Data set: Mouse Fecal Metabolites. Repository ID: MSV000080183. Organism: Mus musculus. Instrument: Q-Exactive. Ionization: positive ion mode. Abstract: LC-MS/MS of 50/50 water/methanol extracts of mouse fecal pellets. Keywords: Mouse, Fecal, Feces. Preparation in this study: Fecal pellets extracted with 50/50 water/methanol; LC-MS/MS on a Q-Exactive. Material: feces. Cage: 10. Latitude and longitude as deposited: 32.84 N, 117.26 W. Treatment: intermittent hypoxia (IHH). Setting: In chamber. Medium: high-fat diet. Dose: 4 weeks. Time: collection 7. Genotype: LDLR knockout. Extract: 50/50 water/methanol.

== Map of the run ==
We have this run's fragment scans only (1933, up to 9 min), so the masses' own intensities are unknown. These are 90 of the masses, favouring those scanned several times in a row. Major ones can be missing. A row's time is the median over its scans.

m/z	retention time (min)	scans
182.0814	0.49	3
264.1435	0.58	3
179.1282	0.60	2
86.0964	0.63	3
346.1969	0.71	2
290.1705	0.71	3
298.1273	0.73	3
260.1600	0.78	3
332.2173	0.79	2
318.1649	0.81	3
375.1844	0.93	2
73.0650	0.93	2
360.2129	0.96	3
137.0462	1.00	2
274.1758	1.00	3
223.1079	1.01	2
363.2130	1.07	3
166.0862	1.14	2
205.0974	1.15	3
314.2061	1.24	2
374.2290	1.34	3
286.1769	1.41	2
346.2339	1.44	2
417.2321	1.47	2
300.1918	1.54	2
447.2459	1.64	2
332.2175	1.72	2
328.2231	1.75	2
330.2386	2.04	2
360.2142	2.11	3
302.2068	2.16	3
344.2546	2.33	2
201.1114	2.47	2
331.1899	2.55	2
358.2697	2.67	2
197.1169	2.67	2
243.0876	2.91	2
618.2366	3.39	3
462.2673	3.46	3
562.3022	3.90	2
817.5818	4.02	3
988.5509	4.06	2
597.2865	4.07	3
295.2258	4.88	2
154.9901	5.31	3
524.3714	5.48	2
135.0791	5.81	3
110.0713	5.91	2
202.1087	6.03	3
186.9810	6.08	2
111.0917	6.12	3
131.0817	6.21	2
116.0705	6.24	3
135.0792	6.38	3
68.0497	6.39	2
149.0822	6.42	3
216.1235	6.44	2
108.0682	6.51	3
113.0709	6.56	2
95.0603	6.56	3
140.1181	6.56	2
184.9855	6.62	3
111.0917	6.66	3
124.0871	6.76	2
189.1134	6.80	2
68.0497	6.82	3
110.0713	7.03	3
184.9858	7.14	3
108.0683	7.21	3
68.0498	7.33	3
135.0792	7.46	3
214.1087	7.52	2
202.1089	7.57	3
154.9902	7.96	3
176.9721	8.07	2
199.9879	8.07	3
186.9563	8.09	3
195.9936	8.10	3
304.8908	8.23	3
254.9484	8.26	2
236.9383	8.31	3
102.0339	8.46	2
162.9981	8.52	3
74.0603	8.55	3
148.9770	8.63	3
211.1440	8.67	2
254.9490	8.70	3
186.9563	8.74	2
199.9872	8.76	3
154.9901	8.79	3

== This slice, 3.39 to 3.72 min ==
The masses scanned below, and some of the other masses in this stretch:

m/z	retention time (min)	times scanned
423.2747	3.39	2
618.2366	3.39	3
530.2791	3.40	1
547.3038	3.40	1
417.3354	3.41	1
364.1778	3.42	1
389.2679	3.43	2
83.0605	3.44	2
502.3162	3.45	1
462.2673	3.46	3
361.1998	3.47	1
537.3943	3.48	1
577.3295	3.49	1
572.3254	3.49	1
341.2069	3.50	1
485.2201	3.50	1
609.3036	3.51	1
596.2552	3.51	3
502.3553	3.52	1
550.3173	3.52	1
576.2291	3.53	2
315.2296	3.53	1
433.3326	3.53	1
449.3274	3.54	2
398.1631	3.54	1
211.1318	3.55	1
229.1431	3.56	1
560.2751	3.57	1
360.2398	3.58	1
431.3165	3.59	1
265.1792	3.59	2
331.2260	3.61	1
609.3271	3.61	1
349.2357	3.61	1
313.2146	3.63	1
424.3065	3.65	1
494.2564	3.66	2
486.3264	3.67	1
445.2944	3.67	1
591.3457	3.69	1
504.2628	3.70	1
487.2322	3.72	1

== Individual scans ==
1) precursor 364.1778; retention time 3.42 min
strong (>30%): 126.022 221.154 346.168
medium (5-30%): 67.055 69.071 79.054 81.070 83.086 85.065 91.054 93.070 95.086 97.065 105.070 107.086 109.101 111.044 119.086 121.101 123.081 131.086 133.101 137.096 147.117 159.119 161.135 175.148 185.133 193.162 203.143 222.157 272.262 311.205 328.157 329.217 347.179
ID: Tentatively the lipid FA 14:2;O2 amide of taurine (C16H29NO6S, [M+H]+).
Assigned peaks: m/z 346.168 C16H28NO5S+ (loss of H2O); m/z 328.157 C16H26NO4S+ (loss of 2 H2O); m/z 221.154 C14H21O2+; m/z 203.143 C14H19O+; m/z 185.133 C14H17+; m/z 175.148 C13H19+; m/z 161.135 C9H21S+; m/z 159.119 C9H19S+; m/z 147.117 C11H15+; m/z 137.096 C9H13O+; m/z 133.101 C10H13+; m/z 131.086 C10H11+; m/z 126.022 C2H8NO3S+; m/z 123.081 C8H11O+; m/z 121.101 C9H13+; m/z 119.086 C9H11+; m/z 111.044 C6H7O2+; m/z 109.101 C8H13+; m/z 107.086 C8H11+; m/z 105.070 C8H9+; m/z 97.065 C6H9O+; m/z 95.086 C7H11+; m/z 93.070 C7H9+; m/z 91.054 C7H7+; m/z 85.065 C5H9O+; m/z 83.086 C6H11+; m/z 81.070 C6H9+; m/z 79.054 C6H7+; m/z 69.071 C5H9+; m/z 67.055 C5H7+

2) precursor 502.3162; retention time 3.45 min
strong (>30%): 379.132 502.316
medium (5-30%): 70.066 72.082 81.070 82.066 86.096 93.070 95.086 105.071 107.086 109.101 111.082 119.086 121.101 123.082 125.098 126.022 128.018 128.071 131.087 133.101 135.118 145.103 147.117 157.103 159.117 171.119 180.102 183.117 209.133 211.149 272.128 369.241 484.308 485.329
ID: Composition C29H44NO6+; not identified further.
Assigned peaks: m/z 502.316 C29H44NO6+ (precursor); m/z 484.308 C29H42NO5+ (loss of H2O); m/z 369.241 C24H33O3+; m/z 272.128 C16H18NO3+; m/z 211.149 C16H19+; m/z 209.133 C16H17+; m/z 183.117 C14H15+; m/z 180.102 C10H14NO2+; m/z 159.117 C12H15+; m/z 147.117 C11H15+; m/z 133.101 C10H13+; m/z 128.071 C6H10NO2+; m/z 128.018 CH6NO6+; m/z 125.098 C8H13O+; m/z 121.101 C9H13+; m/z 119.086 C9H11+; m/z 111.082 C7H11O+; m/z 109.101 C8H13+; m/z 107.086 C8H11+; m/z 105.071 C8H9+; m/z 95.086 C7H11+; m/z 93.070 C7H9+; m/z 86.096 C5H12N+; m/z 82.066 C5H8N+; m/z 81.070 C6H9+; m/z 72.082 C4H10N+; m/z 70.066 C4H8N+

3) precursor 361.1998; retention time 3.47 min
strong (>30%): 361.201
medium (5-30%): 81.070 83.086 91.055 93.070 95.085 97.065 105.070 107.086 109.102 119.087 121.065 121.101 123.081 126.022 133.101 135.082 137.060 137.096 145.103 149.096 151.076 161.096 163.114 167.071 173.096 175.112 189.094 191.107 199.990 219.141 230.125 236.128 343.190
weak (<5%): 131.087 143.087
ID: Precursor loses H2O to 343.190. Small ions: 133.101 C10H13+, 121.101 C9H13+, 109.102 C8H13+, 107.086 C8H11+, 105.070 C8H9+, 95.085 C7H11+, 93.070 C7H9+, 91.055 C7H7+, 83.086 C6H11+, 81.070 C6H9+. No confident formula. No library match.

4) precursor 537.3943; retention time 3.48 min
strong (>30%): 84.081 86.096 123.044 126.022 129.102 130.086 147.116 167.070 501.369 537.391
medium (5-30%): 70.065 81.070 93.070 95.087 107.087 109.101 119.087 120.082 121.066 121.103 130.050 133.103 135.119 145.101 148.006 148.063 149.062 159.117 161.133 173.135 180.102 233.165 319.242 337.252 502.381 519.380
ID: Ion C30H53N2O6+, likely [M+H]+ of C30H52N2O6; structure open. Likely class: Steroids and steroid derivatives.
Ranked candidates for C30H52N2O6 [M+H]+: Lys-CA, CC(CCC(=O)NC(CCCCN)C(=O)O)C1CCC2C3C(O)CC4CC(O)CCC4(C)C3CC(O)C12C 0.10; Lys-bMCA, CC(CCC(=O)NC(CCCCN)C(=O)O)C1CCC2C3C(O)C(O)C4CC(O)CCC4(C)C3CCC12C (in silico) 0.06; none of these 0.84
Assigned peaks: m/z 537.391 C30H53N2O6+ (precursor); m/z 519.380 C30H51N2O5+ (loss of H2O); m/z 501.369 C30H49N2O4+ (loss of 2 H2O); m/z 233.165 C14H21N2O+; m/z 180.102 C10H14NO2+; m/z 167.070 C9H11O3+; m/z 161.133 C12H17+; m/z 159.117 C12H15+; m/z 147.116 C11H15+; m/z 145.101 C11H13+; m/z 130.086 C6H12NO2+; m/z 130.050 C5H8NO3+; m/z 129.102 C6H13N2O+; m/z 123.044 C7H7O2+; m/z 119.087 C9H11+; m/z 109.101 C8H13+; m/z 107.087 C8H11+; m/z 95.087 C7H11+; m/z 93.070 C7H9+; m/z 86.096 C5H12N+; m/z 84.081 C5H10N+; m/z 81.070 C6H9+; m/z 70.065 C4H8N+

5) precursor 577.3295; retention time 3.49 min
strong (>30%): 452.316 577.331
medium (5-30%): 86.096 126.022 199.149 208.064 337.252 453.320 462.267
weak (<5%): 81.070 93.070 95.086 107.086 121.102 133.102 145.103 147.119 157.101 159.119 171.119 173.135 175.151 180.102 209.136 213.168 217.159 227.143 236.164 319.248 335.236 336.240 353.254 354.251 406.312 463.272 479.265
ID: Ion formula probably C31H49N2O6S+. Likely class: Steroids and steroid derivatives.
Assigned peaks: m/z 577.331 C31H49N2O6S+ (precursor); m/z 479.265 C30H39O3S+; m/z 336.240 C16H34NO6+; m/z 236.164 C14H22NO2+; m/z 227.143 C16H19O+; m/z 217.159 C15H21O+; m/z 213.168 C13H25S+; m/z 209.136 C13H21S+; m/z 208.064 C7H14NO4S+; m/z 199.149 C15H19+; m/z 180.102 C10H14NO2+; m/z 175.151 C10H23S+; m/z 173.135 C10H21S+; m/z 171.119 C10H19S+; m/z 159.119 C9H19S+; m/z 157.101 C12H13+; m/z 133.102 C10H13+; m/z 126.022 C2H8NO3S+; m/z 121.102 C9H13+; m/z 107.086 C8H11+; m/z 95.086 C7H11+; m/z 93.070 C7H9+; m/z 86.096 C5H12N+; m/z 81.070 C6H9+

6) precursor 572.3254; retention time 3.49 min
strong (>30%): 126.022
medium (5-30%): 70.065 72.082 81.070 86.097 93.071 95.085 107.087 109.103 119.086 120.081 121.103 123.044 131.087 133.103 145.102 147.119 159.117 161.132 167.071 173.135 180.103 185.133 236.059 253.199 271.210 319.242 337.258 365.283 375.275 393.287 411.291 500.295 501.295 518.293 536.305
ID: Ion C29H50NO8S+, likely [M+H]+ of C29H49NO8S; structure open.
Assigned peaks: m/z 536.305 C29H46NO6S+ (loss of 2 H2O); m/z 518.293 C29H44NO5S+ (loss of 3 H2O); m/z 375.275 C20H39O6+; m/z 365.283 C26H37O+; m/z 271.210 C16H31OS+; m/z 253.199 C16H29S+; m/z 236.059 C8H14NO5S+; m/z 185.133 C14H17+; m/z 180.103 C10H14NO2+; m/z 173.135 C10H21S+; m/z 167.071 C9H11O3+; m/z 161.132 C12H17+; m/z 159.117 C12H15+; m/z 147.119 C8H19S+; m/z 145.102 C11H13+; m/z 126.022 C2H8NO3S+; m/z 123.044 C7H7O2+; m/z 121.103 C9H13+; m/z 120.081 C8H10N+; m/z 119.086 C9H11+; m/z 109.103 C8H13+; m/z 107.087 C8H11+; m/z 95.085 C7H11+; m/z 93.071 C7H9+; m/z 86.097 C5H12N+; m/z 81.070 C6H9+; m/z 72.082 C4H10N+; m/z 70.065 C4H8N+

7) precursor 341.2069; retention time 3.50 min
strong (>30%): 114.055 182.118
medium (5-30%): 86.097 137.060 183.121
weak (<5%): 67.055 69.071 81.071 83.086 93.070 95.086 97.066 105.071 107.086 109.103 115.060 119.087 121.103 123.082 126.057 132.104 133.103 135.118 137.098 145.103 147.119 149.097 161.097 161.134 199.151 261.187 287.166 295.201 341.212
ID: Ion C17H29N2O5+, likely [M+H]+ of C17H28N2O5; structure open. Likely class: Carboxylic acids and derivatives. This scan alone may not settle the call.
Assigned peaks: m/z 295.201 C16H27N2O3+ (loss of CH2O2); m/z 182.118 C10H16NO2+; m/z 137.060 C8H9O2+; m/z 114.055 C5H8NO2+; m/z 86.097 C5H12N+; m/z 69.071 C5H9+

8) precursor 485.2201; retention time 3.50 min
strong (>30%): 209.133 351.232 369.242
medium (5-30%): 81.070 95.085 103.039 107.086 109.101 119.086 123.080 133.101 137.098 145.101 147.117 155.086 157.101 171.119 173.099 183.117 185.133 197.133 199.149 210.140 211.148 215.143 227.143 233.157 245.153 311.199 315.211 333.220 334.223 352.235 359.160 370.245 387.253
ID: Ion C24H37O8S+, likely [M+H]+ of C24H36O8S; structure open. Likely class: Steroids and steroid derivatives.
Assigned peaks: m/z 387.253 C24H35O4+ (loss of H2O4S); m/z 311.199 C21H27O2+; m/z 245.153 C16H21O2+; m/z 233.157 C12H25O2S+; m/z 227.143 C16H19O+; m/z 215.143 C15H19O+; m/z 211.148 C16H19+; m/z 209.133 C16H17+; m/z 199.149 C15H19+; m/z 197.133 C15H17+; m/z 185.133 C14H17+; m/z 183.117 C14H15+; m/z 173.099 C9H17OS+; m/z 171.119 C10H19S+; m/z 157.101 C12H13+; m/z 155.086 C12H11+; m/z 147.117 C11H15+; m/z 145.101 C11H13+; m/z 133.101 C10H13+; m/z 123.080 C8H11O+; m/z 119.086 C9H11+; m/z 109.101 C8H13+; m/z 107.086 C8H11+; m/z 103.039 C4H7O3+; m/z 95.085 C7H11+; m/z 81.070 C6H9+

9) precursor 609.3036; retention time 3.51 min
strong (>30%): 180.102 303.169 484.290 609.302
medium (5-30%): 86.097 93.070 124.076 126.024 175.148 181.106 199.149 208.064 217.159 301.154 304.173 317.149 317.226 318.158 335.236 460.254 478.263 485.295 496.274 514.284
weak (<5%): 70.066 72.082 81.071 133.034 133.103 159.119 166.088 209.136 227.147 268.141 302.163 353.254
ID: Small ions: 93.070 C7H9+, 86.097 C5H12N+, 72.082 C4H10N+, 70.066 C4H8N+. No confident formula. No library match.

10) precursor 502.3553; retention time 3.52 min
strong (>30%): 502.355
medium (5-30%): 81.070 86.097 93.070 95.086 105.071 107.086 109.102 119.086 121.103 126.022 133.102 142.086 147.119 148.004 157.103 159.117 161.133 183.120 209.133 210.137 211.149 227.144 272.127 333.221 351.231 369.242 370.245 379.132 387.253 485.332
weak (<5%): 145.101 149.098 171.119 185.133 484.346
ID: Precursor loses NH3 to 485.332, H2O to 484.346. Small ions: 161.133 C12H17+, 145.101 C11H13+, 133.102 C10H13+, 119.086 C9H11+, 109.102 C8H13+, 107.086 C8H11+, 95.086 C7H11+, 93.070 C7H9+, 86.097 C5H12N+, 81.070 C6H9+. No confident formula. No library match.

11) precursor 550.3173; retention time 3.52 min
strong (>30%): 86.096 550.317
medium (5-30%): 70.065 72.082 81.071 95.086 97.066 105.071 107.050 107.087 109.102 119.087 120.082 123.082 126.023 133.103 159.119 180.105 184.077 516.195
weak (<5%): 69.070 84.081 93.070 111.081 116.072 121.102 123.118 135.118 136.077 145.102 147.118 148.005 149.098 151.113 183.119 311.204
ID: Tentatively the lipid PC 18:1;O2 (C26H50NO10P, [M+H-H2O]+). This scan alone may not settle the call.
Assigned peaks: m/z 550.317 C26H49NO9P+ (precursor); m/z 184.077 C12H10NO+; m/z 151.113 C10H15O+; m/z 147.118 C11H15+; m/z 145.102 C11H13+; m/z 136.077 C8H10NO+; m/z 135.118 C10H15+; m/z 133.103 C10H13+; m/z 123.118 C9H15+; m/z 123.082 C8H11O+; m/z 121.102 C9H13+; m/z 119.087 C9H11+; m/z 116.072 C5H10NO2+; m/z 111.081 C7H11O+; m/z 109.102 C8H13+; m/z 107.087 C8H11+; m/z 107.050 C7H7O+; m/z 105.071 C8H9+; m/z 97.066 C6H9O+; m/z 95.086 C7H11+; m/z 93.070 C7H9+; m/z 86.096 C5H12N+; m/z 84.081 C5H10N+; m/z 81.071 C6H9+; m/z 72.082 C4H10N+; m/z 70.065 C4H8N+; m/z 69.070 C5H9+

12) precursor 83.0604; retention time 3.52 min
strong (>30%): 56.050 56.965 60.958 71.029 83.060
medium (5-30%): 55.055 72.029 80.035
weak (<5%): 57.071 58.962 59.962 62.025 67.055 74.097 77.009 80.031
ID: Composition C4H7N2+; not identified further. This scan alone may not settle the call.

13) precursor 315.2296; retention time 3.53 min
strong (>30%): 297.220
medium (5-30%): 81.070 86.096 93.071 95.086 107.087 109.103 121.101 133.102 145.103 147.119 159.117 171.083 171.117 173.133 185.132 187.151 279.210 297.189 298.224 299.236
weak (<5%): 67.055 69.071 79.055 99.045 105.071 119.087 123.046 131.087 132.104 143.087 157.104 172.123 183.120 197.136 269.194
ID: Precursor loses H2O to 297.220, 2 H2O to 279.210. Small ions: 173.133 C13H17+, 171.117 C13H15+, 159.117 C12H15+, 133.102 C10H13+, 121.101 C9H13+, 109.103 C8H13+, 107.087 C8H11+, 95.086 C7H11+, 93.071 C7H9+, 86.096 C5H12N+, 81.070 C6H9+. No confident formula. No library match.

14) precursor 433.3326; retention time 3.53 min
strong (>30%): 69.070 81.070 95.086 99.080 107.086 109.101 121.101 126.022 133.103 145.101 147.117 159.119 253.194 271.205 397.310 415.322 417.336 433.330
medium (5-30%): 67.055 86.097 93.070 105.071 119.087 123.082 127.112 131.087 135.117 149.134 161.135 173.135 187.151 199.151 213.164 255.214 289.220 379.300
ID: Precursor loses H2O to 415.322, 2 H2O to 397.310, 3 H2O to 379.300. Small ions: 147.117 C11H15+, 145.101 C11H13+, 135.117 C10H15+, 121.101 C9H13+, 109.101 C8H13+, 107.086 C8H11+, 95.086 C7H11+, 93.070 C7H9+, 86.097 C5H12N+, 81.070 C6H9+, 69.070 C5H9+, 67.055 C5H7+. No confident formula. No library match.

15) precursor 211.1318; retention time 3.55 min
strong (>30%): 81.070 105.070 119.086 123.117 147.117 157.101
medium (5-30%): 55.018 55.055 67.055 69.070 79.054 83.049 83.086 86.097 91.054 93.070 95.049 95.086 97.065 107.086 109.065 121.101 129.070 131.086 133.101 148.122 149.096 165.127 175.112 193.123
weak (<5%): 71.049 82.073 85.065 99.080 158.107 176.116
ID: Tentatively the lipid FA 12:2;O2 (C12H20O4, [M+H-H2O]+).
Assigned peaks: m/z 193.123 C12H17O2+ (loss of H2O); m/z 175.112 C12H15O+ (loss of 2 H2O); m/z 165.127 C11H17O+ (loss of CH2O2); m/z 157.101 C12H13+ (loss of 3 H2O); m/z 149.096 C10H13O+ (loss of C2H6O2); m/z 147.117 C11H15+ (loss of CH2O2 + H2O); m/z 133.101 C10H13+ (loss of C2H6O3); m/z 131.086 C10H11+; m/z 129.070 C10H9+; m/z 123.117 C9H15+ (loss of C3H4O3); m/z 121.101 C9H13+ (loss of C3H6O3); m/z 119.086 C9H11+ (loss of C3H8O3); m/z 109.065 C7H9O+; m/z 107.086 C8H11+; m/z 105.070 C8H9+; m/z 97.065 C6H9O+; m/z 95.086 C7H11+; m/z 95.049 C6H7O+; m/z 93.070 C7H9+; m/z 91.054 C7H7+; m/z 85.065 C5H9O+; m/z 83.086 C6H11+; m/z 83.049 C5H7O+; m/z 81.070 C6H9+; m/z 79.054 C6H7+; m/z 69.070 C5H9+; m/z 67.055 C5H7+; m/z 55.055 C4H7+; m/z 55.018 C3H3O+

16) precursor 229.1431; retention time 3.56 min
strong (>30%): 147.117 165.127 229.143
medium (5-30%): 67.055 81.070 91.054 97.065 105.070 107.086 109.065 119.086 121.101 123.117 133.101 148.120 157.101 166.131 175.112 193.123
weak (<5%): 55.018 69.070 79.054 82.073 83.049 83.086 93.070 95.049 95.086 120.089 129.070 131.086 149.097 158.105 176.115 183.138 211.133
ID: Elutes with scan 15, and the two masses fit one molecule, C12H20O4, as [M+H-H2O]+ there and [M+H]+ here. Probably FA 12:2;O2, C12H20O4, as [M+H]+.
Assigned peaks: m/z 229.143 C12H21O4+ (precursor); m/z 211.133 C12H19O3+ (loss of H2O); m/z 193.123 C12H17O2+ (loss of 2 H2O); m/z 175.112 C12H15O+ (loss of 3 H2O); m/z 165.127 C11H17O+ (loss of CH2O2 + H2O); m/z 157.101 C12H13+; m/z 147.117 C11H15+; m/z 133.101 C10H13+; m/z 123.117 C9H15+; m/z 121.101 C9H13+; m/z 119.086 C9H11+; m/z 109.065 C7H9O+; m/z 107.086 C8H11+; m/z 105.070 C8H9+; m/z 97.065 C6H9O+; m/z 95.086 C7H11+; m/z 91.054 C7H7+; m/z 81.070 C6H9+; m/z 69.070 C5H9+; m/z 67.055 C5H7+

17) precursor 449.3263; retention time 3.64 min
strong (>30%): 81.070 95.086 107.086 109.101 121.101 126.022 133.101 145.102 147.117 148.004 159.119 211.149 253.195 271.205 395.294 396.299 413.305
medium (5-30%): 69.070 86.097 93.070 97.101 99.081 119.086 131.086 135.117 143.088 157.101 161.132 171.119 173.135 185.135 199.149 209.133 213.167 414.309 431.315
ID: Precursor loses H2O to 431.315, 2 H2O to 413.305, 3 H2O to 395.294. Small ions: 157.101 C12H13+, 147.117 C11H15+, 145.102 C11H13+, 135.117 C10H15+, 133.101 C10H13+, 131.086 C10H11+, 121.101 C9H13+, 119.086 C9H11+, 109.101 C8H13+, 107.086 C8H11+, 99.081 C6H11O+, 97.101 C7H13+, 95.086 C7H11+, 93.070 C7H9+, 86.097 C5H12N+, 81.070 C6H9+, 69.070 C5H9+. No confident formula. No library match.

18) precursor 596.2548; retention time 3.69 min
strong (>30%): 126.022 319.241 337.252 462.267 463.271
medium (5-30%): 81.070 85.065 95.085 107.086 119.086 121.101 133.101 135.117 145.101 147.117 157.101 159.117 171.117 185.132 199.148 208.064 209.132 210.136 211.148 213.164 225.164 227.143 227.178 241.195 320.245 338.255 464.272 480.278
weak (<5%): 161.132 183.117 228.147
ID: [M+H]+ of C26H45NO10S2; a weak lead is 3-Sulfocholyltaurine, CC(CCC(=O)NCCS(=O)(=O)O)C1CCC2C3C(O)CC4CC(OS(=O)(=O)O)CCC4(C)C3CC(O)C12C or something close to it. Likely class: Steroids and steroid derivatives.
Ranked candidates for C26H45NO10S2 [M+H]+: 3-Sulfocholyltaurine, CC(CCC(=O)NCCS(=O)(=O)O)C1CCC2C3C(O)CC4CC(OS(=O)(=O)O)CCC4(C)C3CC(O)C12C 0.40; CC(CCC(=O)NCCS(=O)(=O)O)C1CCC2C3C(OS(=O)(=O)O)CC4CC(O)CCC4(C)C3CC(O)C12C 0.13; CC(CCC(=O)NCCS(=O)(=O)O)C1CCC2C3C(OS(=O)(=O)O)C(O)C4CC(O)CCC4(C)C3CCC12C 0.06; none of these 0.41
Assigned peaks: m/z 337.252 C24H33O+; m/z 319.241 C24H31+; m/z 241.195 C18H25+; m/z 227.178 C17H23+; m/z 227.143 C16H19O+; m/z 225.164 C17H21+; m/z 213.164 C16H21+; m/z 211.148 C16H19+; m/z 209.132 C16H17+; m/z 208.064 C7H14NO4S+; m/z 199.148 C15H19+; m/z 185.132 C14H17+; m/z 183.117 C14H15+; m/z 171.117 C13H15+; m/z 161.132 C12H17+; m/z 159.117 C12H15+; m/z 157.101 C12H13+; m/z 147.117 C11H15+; m/z 145.101 C11H13+; m/z 135.117 C10H15+; m/z 133.101 C10H13+; m/z 126.022 C2H8NO3S+; m/z 121.101 C9H13+; m/z 119.086 C9H11+; m/z 107.086 C8H11+; m/z 95.085 C7H11+; m/z 85.065 C5H9O+; m/z 81.070 C6H9+

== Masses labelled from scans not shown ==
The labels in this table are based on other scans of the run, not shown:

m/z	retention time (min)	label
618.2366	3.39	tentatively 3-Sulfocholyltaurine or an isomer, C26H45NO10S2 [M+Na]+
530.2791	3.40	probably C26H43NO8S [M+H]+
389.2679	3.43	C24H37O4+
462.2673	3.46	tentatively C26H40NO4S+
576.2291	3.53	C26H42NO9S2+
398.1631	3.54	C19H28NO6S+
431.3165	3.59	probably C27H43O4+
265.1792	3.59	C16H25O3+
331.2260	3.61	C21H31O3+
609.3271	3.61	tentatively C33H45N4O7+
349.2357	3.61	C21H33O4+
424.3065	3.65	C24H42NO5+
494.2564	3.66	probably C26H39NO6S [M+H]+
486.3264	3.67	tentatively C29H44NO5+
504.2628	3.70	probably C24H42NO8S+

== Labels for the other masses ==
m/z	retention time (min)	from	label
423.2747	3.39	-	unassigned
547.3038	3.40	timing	probably [M+NH4]+ of the molecule that gives 530.2791 (C26H43NO8S)
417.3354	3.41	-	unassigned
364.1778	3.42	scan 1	tentatively FA 14:2;O2 amide of taurine, C16H29NO6S [M+H]+
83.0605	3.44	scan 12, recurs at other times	probably C4H7N2+ (perhaps background, or a peak's tail)
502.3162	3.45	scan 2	C29H44NO6+
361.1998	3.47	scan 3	unassigned
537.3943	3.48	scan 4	probably C30H52N2O6 [M+H]+
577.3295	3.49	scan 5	tentatively C31H49N2O6S+
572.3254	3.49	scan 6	probably C29H49NO8S [M+H]+
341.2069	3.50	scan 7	probably C17H28N2O5 [M+H]+
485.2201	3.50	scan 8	probably C24H36O8S [M+H]+
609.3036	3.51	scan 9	unassigned
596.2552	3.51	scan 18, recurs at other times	tentatively 3-Sulfocholyltaurine or an isomer, C26H45NO10S2 [M+H]+ (perhaps background, or a peak's tail)
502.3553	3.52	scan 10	unassigned
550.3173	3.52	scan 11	tentatively PC 18:1;O2, C26H50NO10P [M+H-H2O]+
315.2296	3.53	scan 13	unassigned
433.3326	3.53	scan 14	unassigned
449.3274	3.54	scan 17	unassigned
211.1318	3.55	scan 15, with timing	probably [M+H-H2O]+ of the molecule that gives 229.1431 (likely FA 12:2;O2)
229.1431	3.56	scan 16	likely FA 12:2;O2, C12H20O4 [M+H]+
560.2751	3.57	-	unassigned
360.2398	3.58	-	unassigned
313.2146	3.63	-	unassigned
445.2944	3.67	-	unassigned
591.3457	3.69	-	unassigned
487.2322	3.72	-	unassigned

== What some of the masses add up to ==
- At 3.40 min, 2 masses probably come from one molecule, C26H43NO8S: 530.2791 [M+H]+ and 547.3038 [M+NH4]+.
- At 3.56 min, 2 masses probably come from one molecule, likely FA 12:2;O2 (C12H20O4): 229.1431 [M+H]+ and 211.1318 [M+H-H2O]+.